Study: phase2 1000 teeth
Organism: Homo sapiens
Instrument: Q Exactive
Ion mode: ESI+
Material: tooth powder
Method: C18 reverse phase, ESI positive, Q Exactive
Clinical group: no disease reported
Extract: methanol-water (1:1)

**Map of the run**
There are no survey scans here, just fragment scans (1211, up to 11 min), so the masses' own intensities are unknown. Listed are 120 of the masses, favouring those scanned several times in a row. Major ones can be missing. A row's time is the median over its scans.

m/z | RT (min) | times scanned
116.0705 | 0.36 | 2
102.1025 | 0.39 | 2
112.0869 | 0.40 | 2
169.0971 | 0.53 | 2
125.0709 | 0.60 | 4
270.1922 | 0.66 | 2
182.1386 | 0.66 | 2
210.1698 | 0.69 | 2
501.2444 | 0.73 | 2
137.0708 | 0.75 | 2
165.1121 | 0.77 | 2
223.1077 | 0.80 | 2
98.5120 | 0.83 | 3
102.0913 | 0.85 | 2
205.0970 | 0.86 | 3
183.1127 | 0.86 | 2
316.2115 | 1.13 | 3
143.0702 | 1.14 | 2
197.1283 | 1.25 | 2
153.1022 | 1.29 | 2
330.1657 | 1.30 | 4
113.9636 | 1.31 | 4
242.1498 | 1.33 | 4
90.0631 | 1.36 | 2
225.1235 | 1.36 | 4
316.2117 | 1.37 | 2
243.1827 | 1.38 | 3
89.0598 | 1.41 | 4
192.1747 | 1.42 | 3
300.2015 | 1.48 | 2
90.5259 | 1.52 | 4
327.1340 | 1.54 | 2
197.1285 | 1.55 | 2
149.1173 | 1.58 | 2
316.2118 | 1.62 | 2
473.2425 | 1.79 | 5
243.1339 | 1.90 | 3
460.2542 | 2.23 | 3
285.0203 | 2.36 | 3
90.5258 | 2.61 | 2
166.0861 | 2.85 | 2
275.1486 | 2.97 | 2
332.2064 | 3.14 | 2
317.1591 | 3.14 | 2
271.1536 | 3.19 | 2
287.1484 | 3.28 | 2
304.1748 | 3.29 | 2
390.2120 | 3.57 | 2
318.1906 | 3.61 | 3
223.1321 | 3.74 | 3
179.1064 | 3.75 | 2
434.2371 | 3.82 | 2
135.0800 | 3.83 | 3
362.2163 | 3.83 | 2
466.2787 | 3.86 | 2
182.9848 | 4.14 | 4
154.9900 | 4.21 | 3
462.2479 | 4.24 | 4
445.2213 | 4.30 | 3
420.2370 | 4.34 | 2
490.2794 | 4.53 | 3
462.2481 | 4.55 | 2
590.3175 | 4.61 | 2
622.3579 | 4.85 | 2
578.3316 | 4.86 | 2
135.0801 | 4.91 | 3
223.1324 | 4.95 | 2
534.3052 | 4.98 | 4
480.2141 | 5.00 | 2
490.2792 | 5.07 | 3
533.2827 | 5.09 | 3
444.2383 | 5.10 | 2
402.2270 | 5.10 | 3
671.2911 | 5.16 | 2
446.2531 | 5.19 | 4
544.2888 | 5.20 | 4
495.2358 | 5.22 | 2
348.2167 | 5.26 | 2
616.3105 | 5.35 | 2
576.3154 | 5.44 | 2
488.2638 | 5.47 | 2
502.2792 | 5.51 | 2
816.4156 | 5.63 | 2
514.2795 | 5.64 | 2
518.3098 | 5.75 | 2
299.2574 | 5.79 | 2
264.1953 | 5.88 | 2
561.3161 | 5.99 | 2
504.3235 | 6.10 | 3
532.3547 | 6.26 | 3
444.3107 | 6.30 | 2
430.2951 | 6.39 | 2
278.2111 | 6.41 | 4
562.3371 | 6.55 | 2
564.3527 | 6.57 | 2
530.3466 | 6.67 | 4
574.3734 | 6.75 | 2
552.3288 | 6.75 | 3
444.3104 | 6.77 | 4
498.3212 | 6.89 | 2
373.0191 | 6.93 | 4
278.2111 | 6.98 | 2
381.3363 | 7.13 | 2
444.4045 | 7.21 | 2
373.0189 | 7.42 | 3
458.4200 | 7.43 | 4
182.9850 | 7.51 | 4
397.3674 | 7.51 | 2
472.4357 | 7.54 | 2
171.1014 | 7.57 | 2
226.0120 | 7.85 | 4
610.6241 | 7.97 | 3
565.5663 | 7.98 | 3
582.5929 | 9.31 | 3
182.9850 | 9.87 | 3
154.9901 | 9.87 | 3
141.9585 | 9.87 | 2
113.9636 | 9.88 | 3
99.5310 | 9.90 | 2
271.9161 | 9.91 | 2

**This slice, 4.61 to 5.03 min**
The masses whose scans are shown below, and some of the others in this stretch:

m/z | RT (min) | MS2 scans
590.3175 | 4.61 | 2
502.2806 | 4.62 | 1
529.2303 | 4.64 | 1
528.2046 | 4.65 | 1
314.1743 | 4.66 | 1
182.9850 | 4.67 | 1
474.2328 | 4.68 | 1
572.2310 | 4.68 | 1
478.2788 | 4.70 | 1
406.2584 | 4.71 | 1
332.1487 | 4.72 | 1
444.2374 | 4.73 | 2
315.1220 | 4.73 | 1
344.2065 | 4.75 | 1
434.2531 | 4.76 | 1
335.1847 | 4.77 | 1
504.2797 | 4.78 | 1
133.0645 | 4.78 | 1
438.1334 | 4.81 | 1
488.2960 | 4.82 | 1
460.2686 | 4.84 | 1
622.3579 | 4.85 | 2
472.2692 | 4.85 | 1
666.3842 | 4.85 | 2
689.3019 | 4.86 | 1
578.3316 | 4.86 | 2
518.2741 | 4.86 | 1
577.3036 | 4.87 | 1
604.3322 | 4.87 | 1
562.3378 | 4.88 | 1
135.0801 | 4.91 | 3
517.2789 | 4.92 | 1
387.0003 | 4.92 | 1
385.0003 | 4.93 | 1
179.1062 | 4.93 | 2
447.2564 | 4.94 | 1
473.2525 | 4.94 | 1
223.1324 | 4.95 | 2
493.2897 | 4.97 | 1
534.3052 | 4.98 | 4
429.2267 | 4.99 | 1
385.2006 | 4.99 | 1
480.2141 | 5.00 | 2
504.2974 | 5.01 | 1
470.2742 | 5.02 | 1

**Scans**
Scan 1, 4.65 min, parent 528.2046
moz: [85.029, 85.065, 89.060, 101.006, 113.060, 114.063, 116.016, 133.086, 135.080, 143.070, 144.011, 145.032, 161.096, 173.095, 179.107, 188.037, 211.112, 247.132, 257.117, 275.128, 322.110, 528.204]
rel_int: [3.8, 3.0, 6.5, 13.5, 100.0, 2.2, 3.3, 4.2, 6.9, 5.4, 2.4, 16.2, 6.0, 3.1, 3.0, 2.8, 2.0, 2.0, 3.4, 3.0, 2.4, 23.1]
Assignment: Formula candidates: C28H34NO7S+, score 0.66. Top candidate: [M+H]+ of C28H33NO7S. If C28H34NO7S+: peaks explained: 161.096 C11H13O+, 145.032 C6H9O2S+, 143.070 C7H11O3+, 135.080 C9H11O+, 113.060 C6H9O2+, 101.006 C4H5OS+. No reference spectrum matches.

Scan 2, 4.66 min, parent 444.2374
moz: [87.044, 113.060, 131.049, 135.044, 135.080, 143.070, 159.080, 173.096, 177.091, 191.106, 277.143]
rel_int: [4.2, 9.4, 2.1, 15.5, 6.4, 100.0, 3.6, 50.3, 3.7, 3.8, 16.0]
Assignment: Likely formula C25H30O6 ([M+NH4]+, ion C25H34NO6+). Confidence 0.99.
Possible structures for C25H30O6 [M+NH4]+ (probability):
C=C(C)C(=O)OCC(O)COc1ccc(C(C)(C)c2ccc(OCC3CO3)cc2)cc1: 49%
not listed: 51%
Fragment ions:
87.044 = C4H7O2+
113.060 = C6H9O2+
135.044 = C8H7O2+
135.080 = C9H11O+
143.070 = C7H11O3+
173.096 = C12H13O+
277.143 = C16H21O4+

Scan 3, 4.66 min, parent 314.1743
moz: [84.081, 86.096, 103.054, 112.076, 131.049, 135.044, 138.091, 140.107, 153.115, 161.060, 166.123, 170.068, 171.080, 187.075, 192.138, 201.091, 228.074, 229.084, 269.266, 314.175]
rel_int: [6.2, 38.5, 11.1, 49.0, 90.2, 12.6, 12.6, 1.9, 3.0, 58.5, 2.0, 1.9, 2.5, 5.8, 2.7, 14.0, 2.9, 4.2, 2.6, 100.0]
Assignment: Ion formula C19H24NO3+; adduct and structure open. Confidence 1.00. Class: Benzodioxoles.
Fragment ions:
84.081 = C5H10N+
86.096 = C5H12N+
103.054 = C8H7+
112.076 = C6H10NO+
131.049 = C9H7O+
135.044 = C8H7O2+
138.091 = C8H12NO+
161.060 = C10H9O2+
187.075 = C12H11O2+
201.091 = C13H13O2+
314.175 = C19H24NO3+ precursor

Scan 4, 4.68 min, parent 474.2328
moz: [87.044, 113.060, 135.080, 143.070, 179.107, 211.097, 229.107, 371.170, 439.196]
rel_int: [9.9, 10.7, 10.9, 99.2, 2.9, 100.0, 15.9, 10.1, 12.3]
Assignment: Likely formula C22H32O10 ([M+NH4]+, ion C22H36NO10+). Confidence 0.97. Class: Carboxylic acids and derivatives.
Possible structures for C22H32O10 [M+NH4]+ (probability):
C=C(C)C(=O)OCC(O)COC(=O)C1CCCCC1C(=O)OCC(O)COC(=O)C(=C)C: 17%
C=C(C)C(=O)OCC(O)COC(=O)C1CCC(C(=O)OCC(O)COC(=O)C(=C)C)CC1: 12%
C=C(C)C(=O)OCC(O)COC(=O)C(=C)CC(C)(C)C(=O)OCC(O)COC(=O)C(=C)C: 9%
not listed: 62%
Fragment ions:
87.044 = C4H7O2+
113.060 = C6H9O2+
135.080 = C9H11O+
143.070 = C7H11O3+
211.097 = C11H15O4+
229.107 = C11H17O5+
371.170 = C18H27O8+
439.196 = C22H31O9+

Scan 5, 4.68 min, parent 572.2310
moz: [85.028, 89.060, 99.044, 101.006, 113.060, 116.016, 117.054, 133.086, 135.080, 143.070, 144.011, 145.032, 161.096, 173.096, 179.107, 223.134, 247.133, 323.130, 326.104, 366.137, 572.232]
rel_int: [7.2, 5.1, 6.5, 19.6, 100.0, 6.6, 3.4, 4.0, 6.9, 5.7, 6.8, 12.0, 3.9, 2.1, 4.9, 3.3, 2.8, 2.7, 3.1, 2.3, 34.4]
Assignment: Low-mass fragments fit 143.070 C7H11O3+, 135.080 C9H11O+, 99.044 C5H7O2+, 89.060 C4H9O2+, 85.028 C4H5O2+. No formula scored well. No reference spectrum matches.

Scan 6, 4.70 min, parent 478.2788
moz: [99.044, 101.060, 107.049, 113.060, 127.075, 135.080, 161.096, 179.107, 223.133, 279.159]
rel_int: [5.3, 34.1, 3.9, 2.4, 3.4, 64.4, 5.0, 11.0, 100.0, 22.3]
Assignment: Likely formula C26H36O7 ([M+NH4]+, ion C26H40NO7+). Confidence 0.94.
Fragment ions:
99.044 = C5H7O2+
101.060 = C5H9O2+
135.080 = C9H11O+
161.096 = C11H13O+
179.107 = C11H15O2+
223.133 = C13H19O3+
279.159 = C16H23O4+

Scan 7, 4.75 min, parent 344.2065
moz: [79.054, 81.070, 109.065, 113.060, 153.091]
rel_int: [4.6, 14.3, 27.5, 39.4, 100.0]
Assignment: Likely formula C17H26O6 ([M+NH4]+, ion C17H30NO6+). Confidence 0.99.
Fragment ions:
79.054 = C6H7+
81.070 = C6H9+
109.065 = C7H9O+
113.060 = C6H9O2+
153.091 = C9H13O2+

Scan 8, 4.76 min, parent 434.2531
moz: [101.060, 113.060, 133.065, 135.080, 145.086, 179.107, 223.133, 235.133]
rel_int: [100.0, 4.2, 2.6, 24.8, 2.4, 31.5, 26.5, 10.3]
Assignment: Likely formula C24H32O6 ([M+NH4]+, ion C24H36NO6+). Confidence 0.99. Class: Benzene and substituted derivatives.
Fragment ions:
101.060 = C5H9O2+
113.060 = C6H9O2+
135.080 = C9H11O+
179.107 = C11H15O2+
223.133 = C13H19O3+
235.133 = C14H19O3+

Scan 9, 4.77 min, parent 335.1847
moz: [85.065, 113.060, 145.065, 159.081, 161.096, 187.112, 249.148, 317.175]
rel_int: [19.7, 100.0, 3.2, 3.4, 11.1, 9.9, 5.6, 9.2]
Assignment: Ion formula C19H27O5+; adduct and structure open. Confidence 0.98.
Fragment ions:
85.065 = C5H9O+
113.060 = C6H9O2+
161.096 = C11H13O+
187.112 = C13H15O+
249.148 = C15H21O3+
317.175 = C19H25O4+

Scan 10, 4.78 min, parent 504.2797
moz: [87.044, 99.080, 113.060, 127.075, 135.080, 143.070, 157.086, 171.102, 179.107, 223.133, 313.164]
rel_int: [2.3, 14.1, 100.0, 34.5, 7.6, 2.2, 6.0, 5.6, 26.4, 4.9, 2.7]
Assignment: Likely formula C24H38O10 ([M+NH4]+, ion C24H42NO10+). Confidence 0.92.
Fragment ions:
99.080 = C6H11O+
113.060 = C6H9O2+
127.075 = C7H11O2+
135.080 = C9H11O+
157.086 = C8H13O3+
171.102 = C9H15O3+
179.107 = C11H15O2+
223.133 = C13H19O3+

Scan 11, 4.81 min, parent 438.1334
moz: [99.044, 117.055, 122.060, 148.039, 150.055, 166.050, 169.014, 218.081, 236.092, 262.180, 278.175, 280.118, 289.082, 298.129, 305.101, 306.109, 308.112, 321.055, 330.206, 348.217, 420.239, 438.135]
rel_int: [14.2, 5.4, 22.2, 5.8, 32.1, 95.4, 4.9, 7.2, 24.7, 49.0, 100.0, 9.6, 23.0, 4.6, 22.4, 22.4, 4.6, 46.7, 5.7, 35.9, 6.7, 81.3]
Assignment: Formula candidates: C19H24N3O7S+, score 0.64. Top candidate: [M+H]+ of C19H23N3O7S. If C19H24N3O7S+: peaks explained: 321.055 C14H13N2O5S+, 306.109 C14H16N3O5+, 305.101 C16H17O6+, 298.129 C14H20NO6+, 289.082 C14H13N2O5+, 280.118 C14H18NO5+, 278.175 C16H24NO3+, 262.180 C16H24NO2+, 236.092 C12H14NO4+, 218.081 C12H12NO3+, 169.014 C7H5O5+, 166.050 C8H8NO3+, 150.055 C8H8NO2+, 148.039 C8H6NO2+, 122.060 C7H8NO+, 117.055 C5H9O3+, 99.044 C5H7O2+. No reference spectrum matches.

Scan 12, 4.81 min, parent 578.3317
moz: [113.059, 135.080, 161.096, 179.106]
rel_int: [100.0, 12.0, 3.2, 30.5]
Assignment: Likely formula C31H44O9 ([M+NH4]+, ion C31H48NO9+). Confidence 0.90. Class: Benzene and substituted derivatives.
Possible structures for C31H44O9 [M+NH4]+ (probability):
C=C(C)C(=O)OCCOCCOCCOCCOc1ccc(C(C)(C)c2ccc(OCCOCCO)cc2)cc1 (in silico): 18%
not listed: 82%
Fragment ions:
113.059 = C6H9O2+
135.080 = C9H11O+
179.106 = C11H15O2+

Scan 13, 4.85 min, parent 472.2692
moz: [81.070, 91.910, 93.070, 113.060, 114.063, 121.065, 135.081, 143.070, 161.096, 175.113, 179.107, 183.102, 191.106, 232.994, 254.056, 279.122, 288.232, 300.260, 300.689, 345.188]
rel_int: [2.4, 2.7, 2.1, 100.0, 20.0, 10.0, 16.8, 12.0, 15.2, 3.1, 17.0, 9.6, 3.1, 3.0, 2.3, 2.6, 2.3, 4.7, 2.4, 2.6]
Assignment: [M+NH4]+ of C27H34O6; a weak lead is C=C(C)OCOCCOc1ccc(C(C)(C)c2ccc(OCCOC(=O)C(=C)C)cc2)cc1 or something close to it. Confidence 0.51. Class: Benzene and substituted derivatives.
Fragment ions:
113.060 = C6H9O2+
121.065 = C8H9O+
135.081 = C9H11O+
143.070 = C7H11O3+
161.096 = C11H13O+
179.107 = C11H15O2+
183.102 = C10H15O3+

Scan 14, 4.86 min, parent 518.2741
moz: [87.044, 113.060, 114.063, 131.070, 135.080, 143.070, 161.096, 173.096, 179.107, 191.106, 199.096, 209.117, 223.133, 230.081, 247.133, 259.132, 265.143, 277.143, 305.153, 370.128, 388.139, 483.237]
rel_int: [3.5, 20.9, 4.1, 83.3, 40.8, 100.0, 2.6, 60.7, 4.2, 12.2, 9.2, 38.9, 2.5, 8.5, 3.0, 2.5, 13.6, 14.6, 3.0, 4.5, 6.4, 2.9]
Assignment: Likely formula C28H36O8 ([M+NH4]+, ion C28H40NO8+). Confidence 0.99. Class: Benzene and substituted derivatives.
Possible structures for C28H36O8 [M+NH4]+ (probability):
C=C(C)C(=O)OCC(O)COc1ccc(C(C)(C)c2ccc(OCC(O)COC(=O)CC)cc2)cc1 (in silico): 19%
C=CC(O)OCC(O)COc1ccc(C(C)(C)c2ccc(OCC(O)COC3OC3C=C)cc2)cc1: 4%
not listed: 77%
Fragment ions:
113.060 = C6H9O2+
131.070 = C6H11O3+
135.080 = C9H11O+
143.070 = C7H11O3+
173.096 = C12H13O+
179.107 = C11H15O2+
191.106 = C12H15O2+
199.096 = C10H15O4+
209.117 = C12H17O3+
230.081 = C13H12NO3+
265.143 = C15H21O4+
277.143 = C16H21O4+
388.139 = C20H22NO7+

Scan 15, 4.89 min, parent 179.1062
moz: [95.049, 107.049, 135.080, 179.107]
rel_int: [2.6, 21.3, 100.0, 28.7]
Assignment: Ion formula C11H15O2+; adduct and structure open. Possibly formed in the source. Confidence 0.99.
Fragment ions:
107.049 = C7H7O+
135.080 = C9H11O+
179.107 = C11H15O2+ precursor

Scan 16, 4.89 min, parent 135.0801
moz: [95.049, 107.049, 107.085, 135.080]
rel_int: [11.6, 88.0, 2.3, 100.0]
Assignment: Ion formula C9H11O+; adduct and structure open. Confidence 1.00. Class: Phenol ethers.
Fragment ions:
95.049 = C6H7O+
107.049 = C7H7O+
135.080 = C9H11O+ precursor

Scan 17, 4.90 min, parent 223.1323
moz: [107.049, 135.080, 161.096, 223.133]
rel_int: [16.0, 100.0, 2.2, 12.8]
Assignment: Ion formula C13H19O3+; adduct and structure open. Possibly formed in the source. Confidence 1.00.
Fragment ions:
107.049 = C7H7O+
135.080 = C9H11O+
223.133 = C13H19O3+ precursor

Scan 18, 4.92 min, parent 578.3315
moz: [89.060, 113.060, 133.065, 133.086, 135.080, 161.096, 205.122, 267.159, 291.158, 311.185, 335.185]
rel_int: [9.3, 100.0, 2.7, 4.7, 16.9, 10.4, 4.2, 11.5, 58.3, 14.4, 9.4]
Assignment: Likely formula C31H44O9 ([M+NH4]+, ion C31H48NO9+). Confidence 0.94. Class: Benzene and substituted derivatives.
Possible structures for C31H44O9 [M+NH4]+ (probability):
C=C(C)C(=O)OCCOCCOc1ccc(C(C)(C)c2ccc(OCCOCCOCCOCCO)cc2)cc1 (in silico): 19%
not listed: 81%
Fragment ions:
113.060 = C6H9O2+
135.080 = C9H11O+
161.096 = C11H13O+
205.122 = C13H17O2+
267.159 = C15H23O4+
291.158 = C17H23O4+
311.185 = C17H27O5+
335.185 = C19H27O5+

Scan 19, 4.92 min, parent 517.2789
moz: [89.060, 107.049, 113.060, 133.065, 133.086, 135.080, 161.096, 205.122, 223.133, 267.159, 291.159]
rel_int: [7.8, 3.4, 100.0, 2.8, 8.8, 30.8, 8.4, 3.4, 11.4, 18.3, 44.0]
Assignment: Best ion formula, uncertain: C29H41O8+. Confidence 0.51.
Fragment ions:
113.060 = C6H9O2+
135.080 = C9H11O+
161.096 = C11H13O+
223.133 = C13H19O3+
267.159 = C15H23O4+
291.159 = C17H23O4+

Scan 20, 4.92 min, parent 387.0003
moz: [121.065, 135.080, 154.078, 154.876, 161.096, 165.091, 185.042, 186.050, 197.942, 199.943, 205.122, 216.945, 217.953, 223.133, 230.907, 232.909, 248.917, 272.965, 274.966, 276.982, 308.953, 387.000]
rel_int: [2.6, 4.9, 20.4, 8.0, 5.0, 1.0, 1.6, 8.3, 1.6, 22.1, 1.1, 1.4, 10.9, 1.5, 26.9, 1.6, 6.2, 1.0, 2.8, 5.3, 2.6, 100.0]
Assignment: Likely inorganic or metal-containing ion. Confidence 0.80.

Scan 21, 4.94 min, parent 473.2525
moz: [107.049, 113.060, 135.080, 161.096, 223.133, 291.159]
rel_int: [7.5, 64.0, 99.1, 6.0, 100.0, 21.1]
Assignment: Likely formula C27H36O7 ([M+H]+, ion C27H37O7+). Confidence 0.93. Class: Benzene and substituted derivatives.
Possible structures for C27H36O7 [M+H]+ (probability):
C=C(C)C(=O)OCCOCCOc1ccc(C(C)(C)c2ccc(OCCOCCO)cc2)cc1 (in silico): 10%
not listed: 90%
Fragment ions:
107.049 = C7H7O+
113.060 = C6H9O2+
135.080 = C9H11O+
161.096 = C11H13O+
223.133 = C13H19O3+
291.159 = C17H23O4+

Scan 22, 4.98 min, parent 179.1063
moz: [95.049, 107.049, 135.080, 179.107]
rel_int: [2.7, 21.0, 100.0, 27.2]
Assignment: Ion formula C11H15O2+; adduct and structure open. Possibly formed in the source. Confidence 0.99.
Fragment ions:
107.049 = C7H7O+
135.080 = C9H11O+
179.107 = C11H15O2+ precursor

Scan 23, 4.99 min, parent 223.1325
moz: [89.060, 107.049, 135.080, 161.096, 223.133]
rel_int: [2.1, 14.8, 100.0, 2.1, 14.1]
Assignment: Ion formula C13H19O3+; adduct and structure open. Possibly formed in the source. Confidence 1.00.
Fragment ions:
107.049 = C7H7O+
135.080 = C9H11O+
223.133 = C13H19O3+ precursor

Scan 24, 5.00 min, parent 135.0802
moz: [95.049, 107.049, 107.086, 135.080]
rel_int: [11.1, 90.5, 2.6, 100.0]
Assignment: Ion formula C9H11O+; adduct and structure open. Confidence 1.00. Class: Phenol ethers.
Fragment ions:
95.049 = C6H7O+
107.049 = C7H7O+
135.080 = C9H11O+ precursor

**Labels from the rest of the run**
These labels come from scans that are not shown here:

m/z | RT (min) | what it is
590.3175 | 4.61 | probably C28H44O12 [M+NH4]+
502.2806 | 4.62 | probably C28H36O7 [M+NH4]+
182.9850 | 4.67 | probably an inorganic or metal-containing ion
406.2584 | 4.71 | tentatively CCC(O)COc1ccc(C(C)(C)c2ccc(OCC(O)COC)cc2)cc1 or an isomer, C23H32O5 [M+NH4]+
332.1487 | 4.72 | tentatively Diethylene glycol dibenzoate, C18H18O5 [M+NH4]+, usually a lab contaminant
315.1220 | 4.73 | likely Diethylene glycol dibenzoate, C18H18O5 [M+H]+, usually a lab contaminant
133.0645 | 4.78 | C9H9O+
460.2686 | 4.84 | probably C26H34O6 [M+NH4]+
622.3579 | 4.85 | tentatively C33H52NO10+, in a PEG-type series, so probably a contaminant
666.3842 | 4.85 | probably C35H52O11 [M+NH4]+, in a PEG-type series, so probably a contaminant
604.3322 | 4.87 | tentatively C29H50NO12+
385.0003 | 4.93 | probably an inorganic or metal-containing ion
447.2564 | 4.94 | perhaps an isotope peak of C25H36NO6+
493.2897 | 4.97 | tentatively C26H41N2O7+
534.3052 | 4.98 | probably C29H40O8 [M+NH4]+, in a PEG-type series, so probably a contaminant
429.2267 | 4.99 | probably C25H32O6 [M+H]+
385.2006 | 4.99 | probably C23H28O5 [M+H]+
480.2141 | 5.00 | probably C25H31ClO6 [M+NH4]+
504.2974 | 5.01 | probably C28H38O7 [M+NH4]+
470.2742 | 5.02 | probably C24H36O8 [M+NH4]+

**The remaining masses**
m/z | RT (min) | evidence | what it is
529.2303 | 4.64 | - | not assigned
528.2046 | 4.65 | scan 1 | not assigned
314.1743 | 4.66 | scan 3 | C19H24NO3+
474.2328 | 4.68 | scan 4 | probably C22H32O10 [M+NH4]+
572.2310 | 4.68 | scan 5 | not assigned
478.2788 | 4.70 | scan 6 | probably C26H36O7 [M+NH4]+
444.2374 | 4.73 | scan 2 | probably C25H30O6 [M+NH4]+
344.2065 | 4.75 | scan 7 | probably C17H26O6 [M+NH4]+
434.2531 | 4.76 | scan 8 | probably C24H32O6 [M+NH4]+
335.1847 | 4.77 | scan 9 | C19H27O5+
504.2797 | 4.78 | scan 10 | probably C24H38O10 [M+NH4]+
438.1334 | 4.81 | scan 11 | not assigned
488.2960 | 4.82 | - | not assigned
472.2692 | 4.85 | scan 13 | tentatively C=C(C)OCOCCOc1ccc(C(C)(C)c2ccc(OCCOC(=O)C(=C)C)cc2)cc1 or an isomer, C27H34O6 [M+NH4]+
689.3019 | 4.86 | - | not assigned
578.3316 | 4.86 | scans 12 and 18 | probably C31H44O9 [M+NH4]+, in a PEG-type series, so probably a contaminant
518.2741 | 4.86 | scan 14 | probably C28H36O8 [M+NH4]+
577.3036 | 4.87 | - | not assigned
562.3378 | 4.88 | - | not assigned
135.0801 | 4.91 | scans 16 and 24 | C9H11O+
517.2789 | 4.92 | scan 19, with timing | probably [M+H]+ of the molecule that gives 534.3052 (C29H40O8), in a PEG-type series, so probably a contaminant
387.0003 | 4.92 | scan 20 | probably an inorganic or metal-containing ion
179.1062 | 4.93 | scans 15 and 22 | C11H15O2+
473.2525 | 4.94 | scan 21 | probably C27H36O7 [M+H]+
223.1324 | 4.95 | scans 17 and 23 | C13H19O3+

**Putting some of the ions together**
- At 4.98 min, 2 masses probably come from one molecule, C29H40O8, in a PEG-type series, so probably a contaminant: 534.3052 [M+NH4]+ and 517.2789 [M+H]+.